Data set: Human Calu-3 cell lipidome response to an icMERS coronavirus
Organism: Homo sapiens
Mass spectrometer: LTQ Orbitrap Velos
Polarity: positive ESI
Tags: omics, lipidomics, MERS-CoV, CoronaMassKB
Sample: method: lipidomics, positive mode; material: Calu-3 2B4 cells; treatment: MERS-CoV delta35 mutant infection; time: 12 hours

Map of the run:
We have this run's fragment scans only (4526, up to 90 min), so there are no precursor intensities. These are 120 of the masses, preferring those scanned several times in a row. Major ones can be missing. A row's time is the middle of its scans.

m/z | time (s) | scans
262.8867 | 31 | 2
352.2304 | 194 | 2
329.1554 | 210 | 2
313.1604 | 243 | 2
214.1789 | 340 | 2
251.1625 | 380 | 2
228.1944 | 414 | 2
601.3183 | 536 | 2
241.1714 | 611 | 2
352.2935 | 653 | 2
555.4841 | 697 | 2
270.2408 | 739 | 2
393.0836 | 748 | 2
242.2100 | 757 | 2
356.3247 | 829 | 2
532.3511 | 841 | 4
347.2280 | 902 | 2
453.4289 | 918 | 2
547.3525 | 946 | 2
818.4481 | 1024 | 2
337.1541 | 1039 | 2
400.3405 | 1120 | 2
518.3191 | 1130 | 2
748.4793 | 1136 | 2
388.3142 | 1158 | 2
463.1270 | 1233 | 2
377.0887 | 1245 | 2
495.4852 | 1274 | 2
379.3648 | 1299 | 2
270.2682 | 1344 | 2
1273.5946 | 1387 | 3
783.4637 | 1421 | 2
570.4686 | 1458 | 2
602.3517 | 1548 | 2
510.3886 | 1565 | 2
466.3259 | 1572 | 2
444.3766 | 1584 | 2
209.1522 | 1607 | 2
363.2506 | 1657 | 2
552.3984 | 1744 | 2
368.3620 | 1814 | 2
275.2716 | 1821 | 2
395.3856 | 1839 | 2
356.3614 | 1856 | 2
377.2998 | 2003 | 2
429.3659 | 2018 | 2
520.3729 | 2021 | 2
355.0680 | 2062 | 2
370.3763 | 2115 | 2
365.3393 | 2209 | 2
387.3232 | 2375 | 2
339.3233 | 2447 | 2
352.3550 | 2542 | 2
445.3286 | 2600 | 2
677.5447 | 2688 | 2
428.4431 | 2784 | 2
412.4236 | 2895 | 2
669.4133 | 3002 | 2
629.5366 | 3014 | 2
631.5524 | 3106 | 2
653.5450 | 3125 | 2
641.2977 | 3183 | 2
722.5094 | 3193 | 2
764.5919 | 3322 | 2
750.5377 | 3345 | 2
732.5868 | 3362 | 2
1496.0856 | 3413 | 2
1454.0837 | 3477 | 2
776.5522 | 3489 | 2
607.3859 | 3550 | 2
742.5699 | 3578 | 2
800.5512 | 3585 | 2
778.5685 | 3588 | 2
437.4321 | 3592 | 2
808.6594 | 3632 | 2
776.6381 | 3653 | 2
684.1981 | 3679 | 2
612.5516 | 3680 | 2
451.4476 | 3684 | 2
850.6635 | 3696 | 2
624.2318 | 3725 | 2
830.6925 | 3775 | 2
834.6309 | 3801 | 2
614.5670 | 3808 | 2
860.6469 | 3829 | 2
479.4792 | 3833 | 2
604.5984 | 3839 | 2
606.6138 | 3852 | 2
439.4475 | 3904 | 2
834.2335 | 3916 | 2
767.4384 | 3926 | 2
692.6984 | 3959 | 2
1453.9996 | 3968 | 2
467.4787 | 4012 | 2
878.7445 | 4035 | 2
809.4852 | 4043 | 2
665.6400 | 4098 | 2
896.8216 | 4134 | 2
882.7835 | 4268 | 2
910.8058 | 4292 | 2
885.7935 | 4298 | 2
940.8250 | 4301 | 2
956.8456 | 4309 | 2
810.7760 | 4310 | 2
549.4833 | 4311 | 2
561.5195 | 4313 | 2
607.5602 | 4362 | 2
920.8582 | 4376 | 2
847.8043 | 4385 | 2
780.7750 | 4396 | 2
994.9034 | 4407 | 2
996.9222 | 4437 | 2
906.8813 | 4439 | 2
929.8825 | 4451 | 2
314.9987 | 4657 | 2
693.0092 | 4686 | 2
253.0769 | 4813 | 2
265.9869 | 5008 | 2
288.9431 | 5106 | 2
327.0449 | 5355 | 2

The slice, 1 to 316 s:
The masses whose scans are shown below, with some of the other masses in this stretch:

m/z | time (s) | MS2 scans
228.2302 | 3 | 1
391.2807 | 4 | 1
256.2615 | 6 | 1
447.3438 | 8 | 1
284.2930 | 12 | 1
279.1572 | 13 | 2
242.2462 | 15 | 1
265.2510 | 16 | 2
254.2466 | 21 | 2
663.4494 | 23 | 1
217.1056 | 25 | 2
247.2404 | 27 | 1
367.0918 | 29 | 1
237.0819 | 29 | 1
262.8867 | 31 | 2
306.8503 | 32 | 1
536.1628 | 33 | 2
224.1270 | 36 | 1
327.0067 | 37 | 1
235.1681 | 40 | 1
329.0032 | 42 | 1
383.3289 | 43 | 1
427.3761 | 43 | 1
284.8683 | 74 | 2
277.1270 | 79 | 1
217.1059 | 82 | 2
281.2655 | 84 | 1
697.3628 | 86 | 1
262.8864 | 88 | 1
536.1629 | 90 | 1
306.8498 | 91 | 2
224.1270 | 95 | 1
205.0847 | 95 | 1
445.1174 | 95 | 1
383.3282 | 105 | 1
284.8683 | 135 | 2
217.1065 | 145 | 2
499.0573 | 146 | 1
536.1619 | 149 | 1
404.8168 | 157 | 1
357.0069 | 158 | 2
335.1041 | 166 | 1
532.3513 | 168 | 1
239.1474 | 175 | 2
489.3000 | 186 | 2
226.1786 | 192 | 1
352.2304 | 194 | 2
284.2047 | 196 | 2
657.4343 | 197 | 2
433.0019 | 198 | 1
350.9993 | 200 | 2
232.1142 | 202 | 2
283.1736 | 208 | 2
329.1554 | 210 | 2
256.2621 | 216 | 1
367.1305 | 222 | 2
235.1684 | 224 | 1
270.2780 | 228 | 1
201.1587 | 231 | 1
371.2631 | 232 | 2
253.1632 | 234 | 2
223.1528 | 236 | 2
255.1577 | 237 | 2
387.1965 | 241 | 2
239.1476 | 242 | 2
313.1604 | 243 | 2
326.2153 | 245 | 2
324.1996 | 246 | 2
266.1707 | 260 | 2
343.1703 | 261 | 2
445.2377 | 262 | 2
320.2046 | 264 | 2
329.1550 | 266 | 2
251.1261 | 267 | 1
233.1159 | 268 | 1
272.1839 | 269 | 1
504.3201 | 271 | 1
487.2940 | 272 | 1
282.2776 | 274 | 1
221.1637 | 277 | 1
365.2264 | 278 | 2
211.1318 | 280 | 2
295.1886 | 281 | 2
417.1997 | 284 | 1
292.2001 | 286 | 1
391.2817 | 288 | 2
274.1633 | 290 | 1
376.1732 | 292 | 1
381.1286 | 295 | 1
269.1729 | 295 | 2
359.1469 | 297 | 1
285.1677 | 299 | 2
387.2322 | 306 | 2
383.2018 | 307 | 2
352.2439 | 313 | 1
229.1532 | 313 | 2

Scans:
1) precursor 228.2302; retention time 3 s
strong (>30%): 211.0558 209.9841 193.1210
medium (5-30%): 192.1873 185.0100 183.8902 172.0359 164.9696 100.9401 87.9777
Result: Best ion formula, uncertain: C14H30NO+. A better scan would help confirm this. Some main peaks are unassigned, so the spectrum may be mixed.

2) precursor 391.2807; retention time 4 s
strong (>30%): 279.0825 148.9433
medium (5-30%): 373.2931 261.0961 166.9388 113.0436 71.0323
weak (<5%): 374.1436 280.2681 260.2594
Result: Best ion formula, uncertain: C24H39O4+. A better scan would help confirm this. Some main peaks are unassigned, so the spectrum may be mixed.

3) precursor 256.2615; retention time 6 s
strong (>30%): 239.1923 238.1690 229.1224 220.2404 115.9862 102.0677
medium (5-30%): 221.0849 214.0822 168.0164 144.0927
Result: Best ion formula, uncertain: C16H34NO+. Some main peaks are unassigned, so the spectrum may be mixed.

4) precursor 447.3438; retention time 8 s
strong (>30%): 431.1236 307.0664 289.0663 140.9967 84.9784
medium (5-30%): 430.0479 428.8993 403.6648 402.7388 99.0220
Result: Best ion formula, uncertain: C28H47O4+. A better scan would help confirm this. Some main peaks are unassigned, so the spectrum may be mixed.

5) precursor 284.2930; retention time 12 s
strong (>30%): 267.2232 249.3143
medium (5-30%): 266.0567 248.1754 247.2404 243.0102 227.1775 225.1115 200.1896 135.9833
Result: Best ion formula, uncertain: C18H38NO+. Some main peaks are unassigned, so the spectrum may be mixed.

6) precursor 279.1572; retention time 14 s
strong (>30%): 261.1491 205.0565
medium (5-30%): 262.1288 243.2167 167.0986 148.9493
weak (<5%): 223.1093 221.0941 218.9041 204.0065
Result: Composition C16H23O4+; not identified further. A better scan would help confirm this. Some main peaks are unassigned, so the spectrum may be mixed.

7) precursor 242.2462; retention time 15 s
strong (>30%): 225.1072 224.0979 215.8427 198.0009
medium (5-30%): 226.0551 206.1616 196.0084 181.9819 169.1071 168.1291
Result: Best ion formula, uncertain: C15H32NO+. A better scan would help confirm this. Some main peaks are unassigned, so the spectrum may be mixed.

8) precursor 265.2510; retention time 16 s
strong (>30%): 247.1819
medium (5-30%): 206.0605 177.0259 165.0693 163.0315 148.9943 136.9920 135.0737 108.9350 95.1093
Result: Composition C18H33O+; not identified further. A better scan would help confirm this. Some main peaks are unassigned, so the spectrum may be mixed.

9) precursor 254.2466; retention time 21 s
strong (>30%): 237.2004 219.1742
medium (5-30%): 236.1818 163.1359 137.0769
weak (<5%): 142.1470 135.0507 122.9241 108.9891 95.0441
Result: Composition C16H32NO+; not identified further. A better scan would help confirm this. Some main peaks are unassigned, so the spectrum may be mixed.

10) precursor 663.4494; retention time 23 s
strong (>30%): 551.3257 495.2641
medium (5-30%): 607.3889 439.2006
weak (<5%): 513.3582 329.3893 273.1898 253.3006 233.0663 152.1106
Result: Likely Tris(2,4-di-tert-butylphenyl)phosphate, CC(C)(C)c1ccc(OP(=O)(Oc2ccc(C(C)(C)C)cc2C(C)(C)C)Oc2ccc(C(C)(C)C)cc2C(C)(C)C)c(C(C)(C)C)c1 or a close isomer (C42H63O4P, [M+H]+). (p = 0.75). Class: Organic phosphoric acids and derivatives.
Structure candidates for C42H63O4P [M+H]+, most likely first: 40% Tris(2,4-di-tert-butylphenyl)phosphate, CC(C)(C)c1ccc(OP(=O)(Oc2ccc(C(C)(C)C)cc2C(C)(C)C)Oc2ccc(C(C)(C)C)cc2C(C)(C)C)c(C(C)(C)C)c1; 4% tris(3,5-ditert-butylphenyl) phosphate, CC(C)(C)c1cc(OP(=O)(Oc2cc(C(C)(C)C)cc(C(C)(C)C)c2)Oc2cc(C(C)(C)C)cc(C(C)(C)C)c2)cc(C(C)(C)C)c1; 56% not listed
Assigned peaks: 439.2006 = C26H32O4P+; 495.2641 = C30H40O4P+ loss of C12H24; 551.3257 = C34H48O4P+ loss of C8H16; 607.3889 = C38H56O4P+ loss of C4H8

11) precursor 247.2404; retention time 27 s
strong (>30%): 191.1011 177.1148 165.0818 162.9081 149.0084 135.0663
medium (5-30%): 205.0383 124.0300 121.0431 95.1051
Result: Composition C18H31+; not identified further. A better scan would help confirm this. Some main peaks are unassigned, so the spectrum may be mixed.

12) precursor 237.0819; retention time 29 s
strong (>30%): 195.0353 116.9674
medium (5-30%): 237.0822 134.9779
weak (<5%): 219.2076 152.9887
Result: Likely inorganic or metal-containing ion. (p = 0.93)

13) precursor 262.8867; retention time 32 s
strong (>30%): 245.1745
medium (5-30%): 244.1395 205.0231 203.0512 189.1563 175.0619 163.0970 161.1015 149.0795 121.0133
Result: Likely inorganic or metal-containing ion. A better scan would help confirm this. (p = 0.78)

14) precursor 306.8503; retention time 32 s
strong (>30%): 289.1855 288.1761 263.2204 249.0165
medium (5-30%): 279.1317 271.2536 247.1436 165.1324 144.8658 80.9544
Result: Likely inorganic or metal-containing ion. A better scan would help confirm this. (p = 0.78)

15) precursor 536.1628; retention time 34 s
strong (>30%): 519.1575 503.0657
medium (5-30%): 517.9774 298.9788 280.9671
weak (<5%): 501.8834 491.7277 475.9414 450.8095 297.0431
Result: Likely siloxane background ion. A better scan would help confirm this. (p = 0.93)

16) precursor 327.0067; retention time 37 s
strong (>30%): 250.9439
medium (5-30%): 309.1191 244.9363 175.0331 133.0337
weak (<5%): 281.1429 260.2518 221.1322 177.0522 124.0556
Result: Best ion formula, uncertain: C9H19Cl3O4P+. A better scan would help confirm this. Some main peaks are unassigned, so the spectrum may be mixed.

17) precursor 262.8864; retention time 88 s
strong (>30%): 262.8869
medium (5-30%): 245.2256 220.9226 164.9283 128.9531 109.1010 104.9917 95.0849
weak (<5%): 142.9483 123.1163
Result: Likely inorganic or metal-containing ion. A better scan would help confirm this. (p = 0.78)

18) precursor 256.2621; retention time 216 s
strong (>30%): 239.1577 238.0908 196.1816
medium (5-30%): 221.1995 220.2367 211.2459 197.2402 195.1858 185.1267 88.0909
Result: Best ion formula, uncertain: C16H34NO+. Some main peaks are unassigned, so the spectrum may be mixed.

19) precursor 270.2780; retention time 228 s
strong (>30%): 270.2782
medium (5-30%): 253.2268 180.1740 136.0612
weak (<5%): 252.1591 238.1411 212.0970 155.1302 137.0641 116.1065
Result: Fragments with one fitting formula: 116.1065 C6H14NO+.

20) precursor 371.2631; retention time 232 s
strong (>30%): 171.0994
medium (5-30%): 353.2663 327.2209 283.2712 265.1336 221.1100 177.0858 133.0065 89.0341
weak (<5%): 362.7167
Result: Tentative formulas, best first: C18H35N4O4+ 0.09.

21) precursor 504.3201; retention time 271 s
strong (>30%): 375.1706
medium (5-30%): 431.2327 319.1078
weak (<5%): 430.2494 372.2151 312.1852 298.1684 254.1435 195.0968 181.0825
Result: Likely formula C29H43O4P ([M+NH4]+, ion C29H47NO4P+). (p = 0.72).
Structure candidates for C29H43O4P [M+NH4]+, most likely first: 36% CC(C)(C)c1cc2c(c(C(C)(C)C)c1)OP(=O)(O)Oc1c(cc(C(C)(C)C)cc1C(C)(C)C)C2; 64% not listed
Assigned peaks: 319.1078 = C17H20O4P+ loss of C12H27N; 375.1706 = C21H28O4P+ loss of C8H19N; 431.2327 = C25H36O4P+ loss of C4H11N

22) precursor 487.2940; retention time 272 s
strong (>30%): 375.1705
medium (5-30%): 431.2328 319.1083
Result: Tentatively CC(C)(C)c1cc2c(c(C(C)(C)C)c1)OP(=O)(O)Oc1c(cc(C(C)(C)C)cc1C(C)(C)C)C2 (C29H43O4P, [M+H]+). (p = 0.53). Class: Organic phosphoric acids and derivatives.
Structure candidates for C29H43O4P [M+H]+, most likely first: 53% CC(C)(C)c1cc2c(c(C(C)(C)C)c1)OP(=O)(O)Oc1c(cc(C(C)(C)C)cc1C(C)(C)C)C2; 4% CC(C)(C)c1ccc2c(C(C)(C)C)c1Cc1c(C(C)(C)C)ccc(c1C(C)(C)C)OP(=O)(O)O2; 4% COP1(=O)Oc2c(cc(C(C)(C)C)cc2C(C)(C)C)-c2cc(C(C)(C)C)cc(C(C)(C)C)c2O1; 4% CC(C)(C)c1cc2c(c(C(C)(C)C)c1)Cc1c(cc(C(C)(C)C)cc1C(C)(C)C)OP(=O)(O)O2; 35% not listed
Assigned peaks: 319.1083 = C17H20O4P+ loss of C12H24; 375.1705 = C21H28O4P+ loss of C8H16; 431.2328 = C25H36O4P+ loss of C4H8

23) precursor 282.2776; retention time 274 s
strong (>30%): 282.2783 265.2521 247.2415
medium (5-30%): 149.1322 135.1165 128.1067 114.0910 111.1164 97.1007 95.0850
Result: Tentatively the lipid FA 18:1 amide (C18H35NO, [M+H]+). (p = 0.61).
Assigned peaks: 95.0850 = C7H11+ loss of C11H25NO; 97.1007 = C7H13+ loss of C11H23NO; 111.1164 = C8H15+ loss of C10H21NO; 114.0910 = C6H12NO+ loss of C12H24; 128.1067 = C7H14NO+ loss of C11H22; 135.1165 = C10H15+; 149.1322 = C11H17+; 247.2415 = C18H31+ loss of H2O + NH3; 265.2521 = C18H33O+ loss of NH3; 282.2783 = precursor

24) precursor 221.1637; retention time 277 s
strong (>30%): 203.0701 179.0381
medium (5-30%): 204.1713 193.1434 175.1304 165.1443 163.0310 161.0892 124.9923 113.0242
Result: Best ion formula, uncertain: C13H21N2O+. A better scan would help confirm this. Some main peaks are unassigned, so the spectrum may be mixed.

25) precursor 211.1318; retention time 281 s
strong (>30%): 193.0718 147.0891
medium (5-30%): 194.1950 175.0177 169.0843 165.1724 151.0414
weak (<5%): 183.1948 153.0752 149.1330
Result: Composition C12H19O3+; not identified further. A better scan would help confirm this. Some main peaks are unassigned, so the spectrum may be mixed.

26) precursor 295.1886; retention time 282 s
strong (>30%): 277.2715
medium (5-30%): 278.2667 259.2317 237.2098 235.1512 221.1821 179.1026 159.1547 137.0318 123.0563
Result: Best ion formula, uncertain: C17H27O4+. A better scan would help confirm this. Some main peaks are unassigned, so the spectrum may be mixed.

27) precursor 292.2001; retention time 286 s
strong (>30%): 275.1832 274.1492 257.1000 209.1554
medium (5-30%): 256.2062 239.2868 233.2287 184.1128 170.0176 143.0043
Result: Best ion formula, uncertain: C16H26N3O2+. A better scan would help confirm this. Some main peaks are unassigned, so the spectrum may be mixed.

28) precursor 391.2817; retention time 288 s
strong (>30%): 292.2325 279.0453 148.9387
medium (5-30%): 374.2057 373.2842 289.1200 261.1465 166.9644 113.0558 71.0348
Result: Best ion formula, uncertain: C24H39O4+. Some main peaks are unassigned, so the spectrum may be mixed.

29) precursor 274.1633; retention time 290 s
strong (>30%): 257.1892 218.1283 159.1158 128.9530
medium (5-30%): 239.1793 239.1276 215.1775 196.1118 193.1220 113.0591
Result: Best ion formula, uncertain: C13H24NO5+. A better scan would help confirm this.

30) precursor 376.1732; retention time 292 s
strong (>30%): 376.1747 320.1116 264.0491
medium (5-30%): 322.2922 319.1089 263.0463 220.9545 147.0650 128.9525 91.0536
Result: Best ion formula, uncertain: C20H26NO6+. A better scan would help confirm this. (p = 0.80).
Assigned peaks: 91.0536 = C7H7+; 147.0650 = C6H11O4+; 264.0491 = C12H10NO6+ loss of C8H16; 320.1116 = C16H18NO6+ loss of C4H8; 376.1747 = precursor

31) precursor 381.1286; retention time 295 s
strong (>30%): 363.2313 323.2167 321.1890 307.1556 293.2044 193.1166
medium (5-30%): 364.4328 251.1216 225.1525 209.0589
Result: Best ion formula, uncertain: C20H22NaO6+. A better scan would help confirm this.

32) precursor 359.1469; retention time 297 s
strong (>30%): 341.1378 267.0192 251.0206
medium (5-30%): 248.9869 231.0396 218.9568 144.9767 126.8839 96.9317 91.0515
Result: Composition C20H23O6+; not identified further. A better scan would help confirm this. Some main peaks are unassigned, so the spectrum may be mixed.

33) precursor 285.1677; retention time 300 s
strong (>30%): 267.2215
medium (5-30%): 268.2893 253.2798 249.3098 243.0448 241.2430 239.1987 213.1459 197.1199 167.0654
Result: Best ion formula, uncertain: C15H25O5+. A better scan would help confirm this. Some main peaks are unassigned, so the spectrum may be mixed.

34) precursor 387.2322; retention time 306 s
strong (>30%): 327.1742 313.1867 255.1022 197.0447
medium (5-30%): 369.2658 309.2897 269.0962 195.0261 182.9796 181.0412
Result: Best ion formula, uncertain: C18H36NaO7+. A better scan would help confirm this. Some main peaks are unassigned, so the spectrum may be mixed.

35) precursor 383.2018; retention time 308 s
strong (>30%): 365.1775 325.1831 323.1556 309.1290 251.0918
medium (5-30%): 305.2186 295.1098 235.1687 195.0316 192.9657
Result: Best ion formula, uncertain: C18H32NaO7+. A better scan would help confirm this. Some main peaks are unassigned, so the spectrum may be mixed.

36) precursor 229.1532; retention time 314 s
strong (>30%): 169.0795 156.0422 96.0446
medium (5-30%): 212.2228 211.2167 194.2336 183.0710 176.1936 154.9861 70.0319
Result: Best ion formula, uncertain: C11H21N2O3+. A better scan would help confirm this. Some main peaks are unassigned, so the spectrum may be mixed.

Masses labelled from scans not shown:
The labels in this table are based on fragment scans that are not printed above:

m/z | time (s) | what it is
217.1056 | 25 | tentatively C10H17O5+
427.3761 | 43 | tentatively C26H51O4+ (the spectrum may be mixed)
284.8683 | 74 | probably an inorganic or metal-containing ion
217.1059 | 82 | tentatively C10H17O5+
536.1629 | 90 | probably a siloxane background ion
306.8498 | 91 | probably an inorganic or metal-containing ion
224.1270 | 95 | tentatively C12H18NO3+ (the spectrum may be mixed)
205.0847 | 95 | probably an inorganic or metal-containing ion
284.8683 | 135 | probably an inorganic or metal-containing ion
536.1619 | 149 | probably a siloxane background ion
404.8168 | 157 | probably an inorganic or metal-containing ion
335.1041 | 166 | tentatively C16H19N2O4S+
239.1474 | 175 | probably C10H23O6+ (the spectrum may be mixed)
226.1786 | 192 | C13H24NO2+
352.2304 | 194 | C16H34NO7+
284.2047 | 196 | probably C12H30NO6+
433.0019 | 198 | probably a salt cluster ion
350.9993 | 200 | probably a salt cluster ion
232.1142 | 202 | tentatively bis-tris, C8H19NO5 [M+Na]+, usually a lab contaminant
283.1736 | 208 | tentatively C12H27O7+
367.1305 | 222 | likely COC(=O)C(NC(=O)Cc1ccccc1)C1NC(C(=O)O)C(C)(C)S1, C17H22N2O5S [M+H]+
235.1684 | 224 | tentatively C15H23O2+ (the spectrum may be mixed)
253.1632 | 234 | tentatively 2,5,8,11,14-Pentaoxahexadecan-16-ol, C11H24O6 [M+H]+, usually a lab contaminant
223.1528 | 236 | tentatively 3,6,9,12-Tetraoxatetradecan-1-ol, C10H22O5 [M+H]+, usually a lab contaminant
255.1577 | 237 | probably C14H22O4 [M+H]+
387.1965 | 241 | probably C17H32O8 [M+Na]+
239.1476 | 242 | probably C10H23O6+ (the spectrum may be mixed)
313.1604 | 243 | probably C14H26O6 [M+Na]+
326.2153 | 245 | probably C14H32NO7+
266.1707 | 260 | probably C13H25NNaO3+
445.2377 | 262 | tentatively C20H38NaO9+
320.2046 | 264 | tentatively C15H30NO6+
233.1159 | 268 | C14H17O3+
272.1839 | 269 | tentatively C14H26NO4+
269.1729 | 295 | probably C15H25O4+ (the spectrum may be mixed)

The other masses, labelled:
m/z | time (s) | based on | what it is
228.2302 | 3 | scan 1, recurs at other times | tentatively C14H30NO+ (the spectrum may be mixed) (perhaps background, or a peak's tail)
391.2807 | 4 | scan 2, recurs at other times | tentatively C24H39O4+ (the spectrum may be mixed) (perhaps background, or a peak's tail)
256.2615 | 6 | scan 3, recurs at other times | tentatively C16H34NO+ (the spectrum may be mixed) (perhaps background, or a peak's tail)
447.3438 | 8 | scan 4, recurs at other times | tentatively C28H47O4+ (the spectrum may be mixed) (perhaps background, or a peak's tail)
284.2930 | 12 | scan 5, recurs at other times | tentatively C18H38NO+ (the spectrum may be mixed) (perhaps background, or a peak's tail)
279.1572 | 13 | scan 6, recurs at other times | probably C16H23O4+ (the spectrum may be mixed) (perhaps background, or a peak's tail)
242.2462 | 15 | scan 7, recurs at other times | tentatively C15H32NO+ (the spectrum may be mixed) (perhaps background, or a peak's tail)
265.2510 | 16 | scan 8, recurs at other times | probably C18H33O+ (the spectrum may be mixed) (perhaps background, or a peak's tail)
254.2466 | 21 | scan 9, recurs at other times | probably C16H32NO+ (the spectrum may be mixed) (perhaps background, or a peak's tail)
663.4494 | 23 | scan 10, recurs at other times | likely Tris(2,4-di-tert-butylphenyl)phosphate or an isomer, C42H63O4P [M+H]+, usually a lab contaminant (perhaps background, or a peak's tail)
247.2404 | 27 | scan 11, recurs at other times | probably C18H31+ (the spectrum may be mixed) (perhaps background, or a peak's tail)
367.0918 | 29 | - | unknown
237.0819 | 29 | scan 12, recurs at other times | probably an inorganic or metal-containing ion (perhaps background, or a peak's tail)
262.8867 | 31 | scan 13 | probably an inorganic or metal-containing ion
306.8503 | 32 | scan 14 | probably an inorganic or metal-containing ion
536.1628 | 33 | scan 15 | probably a siloxane background ion
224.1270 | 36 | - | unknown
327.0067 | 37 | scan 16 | tentatively C9H19Cl3O4P+ (the spectrum may be mixed)
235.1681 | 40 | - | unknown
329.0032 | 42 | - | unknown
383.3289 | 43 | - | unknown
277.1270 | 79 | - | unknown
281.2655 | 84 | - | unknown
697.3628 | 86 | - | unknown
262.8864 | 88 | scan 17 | probably an inorganic or metal-containing ion
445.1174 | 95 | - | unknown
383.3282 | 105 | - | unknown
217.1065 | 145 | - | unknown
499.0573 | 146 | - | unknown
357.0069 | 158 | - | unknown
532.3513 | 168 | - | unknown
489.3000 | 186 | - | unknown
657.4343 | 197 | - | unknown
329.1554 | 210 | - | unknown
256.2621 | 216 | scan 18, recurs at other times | tentatively C16H34NO+ (the spectrum may be mixed) (perhaps background, or a peak's tail)
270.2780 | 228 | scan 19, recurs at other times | unknown (perhaps background, or a peak's tail)
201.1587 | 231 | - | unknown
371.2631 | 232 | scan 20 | unknown
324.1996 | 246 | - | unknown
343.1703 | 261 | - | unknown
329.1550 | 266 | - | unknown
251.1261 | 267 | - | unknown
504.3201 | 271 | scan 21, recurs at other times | probably C29H43O4P [M+NH4]+ (perhaps background, or a peak's tail)
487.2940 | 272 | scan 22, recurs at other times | tentatively CC(C)(C)c1cc2c(c(C(C)(C)C)c1)OP(=O)(O)Oc1c(cc(C(C)(C)C)cc1C(C)(C)C)C2, C29H43O4P [M+H]+, usually a lab contaminant (perhaps background, or a peak's tail)
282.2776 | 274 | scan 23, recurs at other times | tentatively FA 18:1 amide, C18H35NO [M+H]+, usually a lab contaminant (perhaps background, or a peak's tail)
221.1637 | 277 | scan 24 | tentatively C13H21N2O+ (the spectrum may be mixed)
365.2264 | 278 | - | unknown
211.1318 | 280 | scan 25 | probably C12H19O3+ (the spectrum may be mixed)
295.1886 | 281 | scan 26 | tentatively C17H27O4+ (the spectrum may be mixed)
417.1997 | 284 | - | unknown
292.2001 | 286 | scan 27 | tentatively C16H26N3O2+ (the spectrum may be mixed)
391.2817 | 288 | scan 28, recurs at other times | tentatively C24H39O4+ (the spectrum may be mixed) (perhaps background, or a peak's tail)
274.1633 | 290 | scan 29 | tentatively C13H24NO5+
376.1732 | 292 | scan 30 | tentatively C20H26NO6+
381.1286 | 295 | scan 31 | tentatively C20H22NaO6+
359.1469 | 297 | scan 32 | probably C20H23O6+ (the spectrum may be mixed)
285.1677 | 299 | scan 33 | tentatively C15H25O5+ (the spectrum may be mixed)
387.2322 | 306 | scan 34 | tentatively C18H36NaO7+ (the spectrum may be mixed)
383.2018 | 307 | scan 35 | tentatively C18H32NaO7+ (the spectrum may be mixed)
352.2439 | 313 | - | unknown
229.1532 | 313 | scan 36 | tentatively C11H21N2O3+ (the spectrum may be mixed)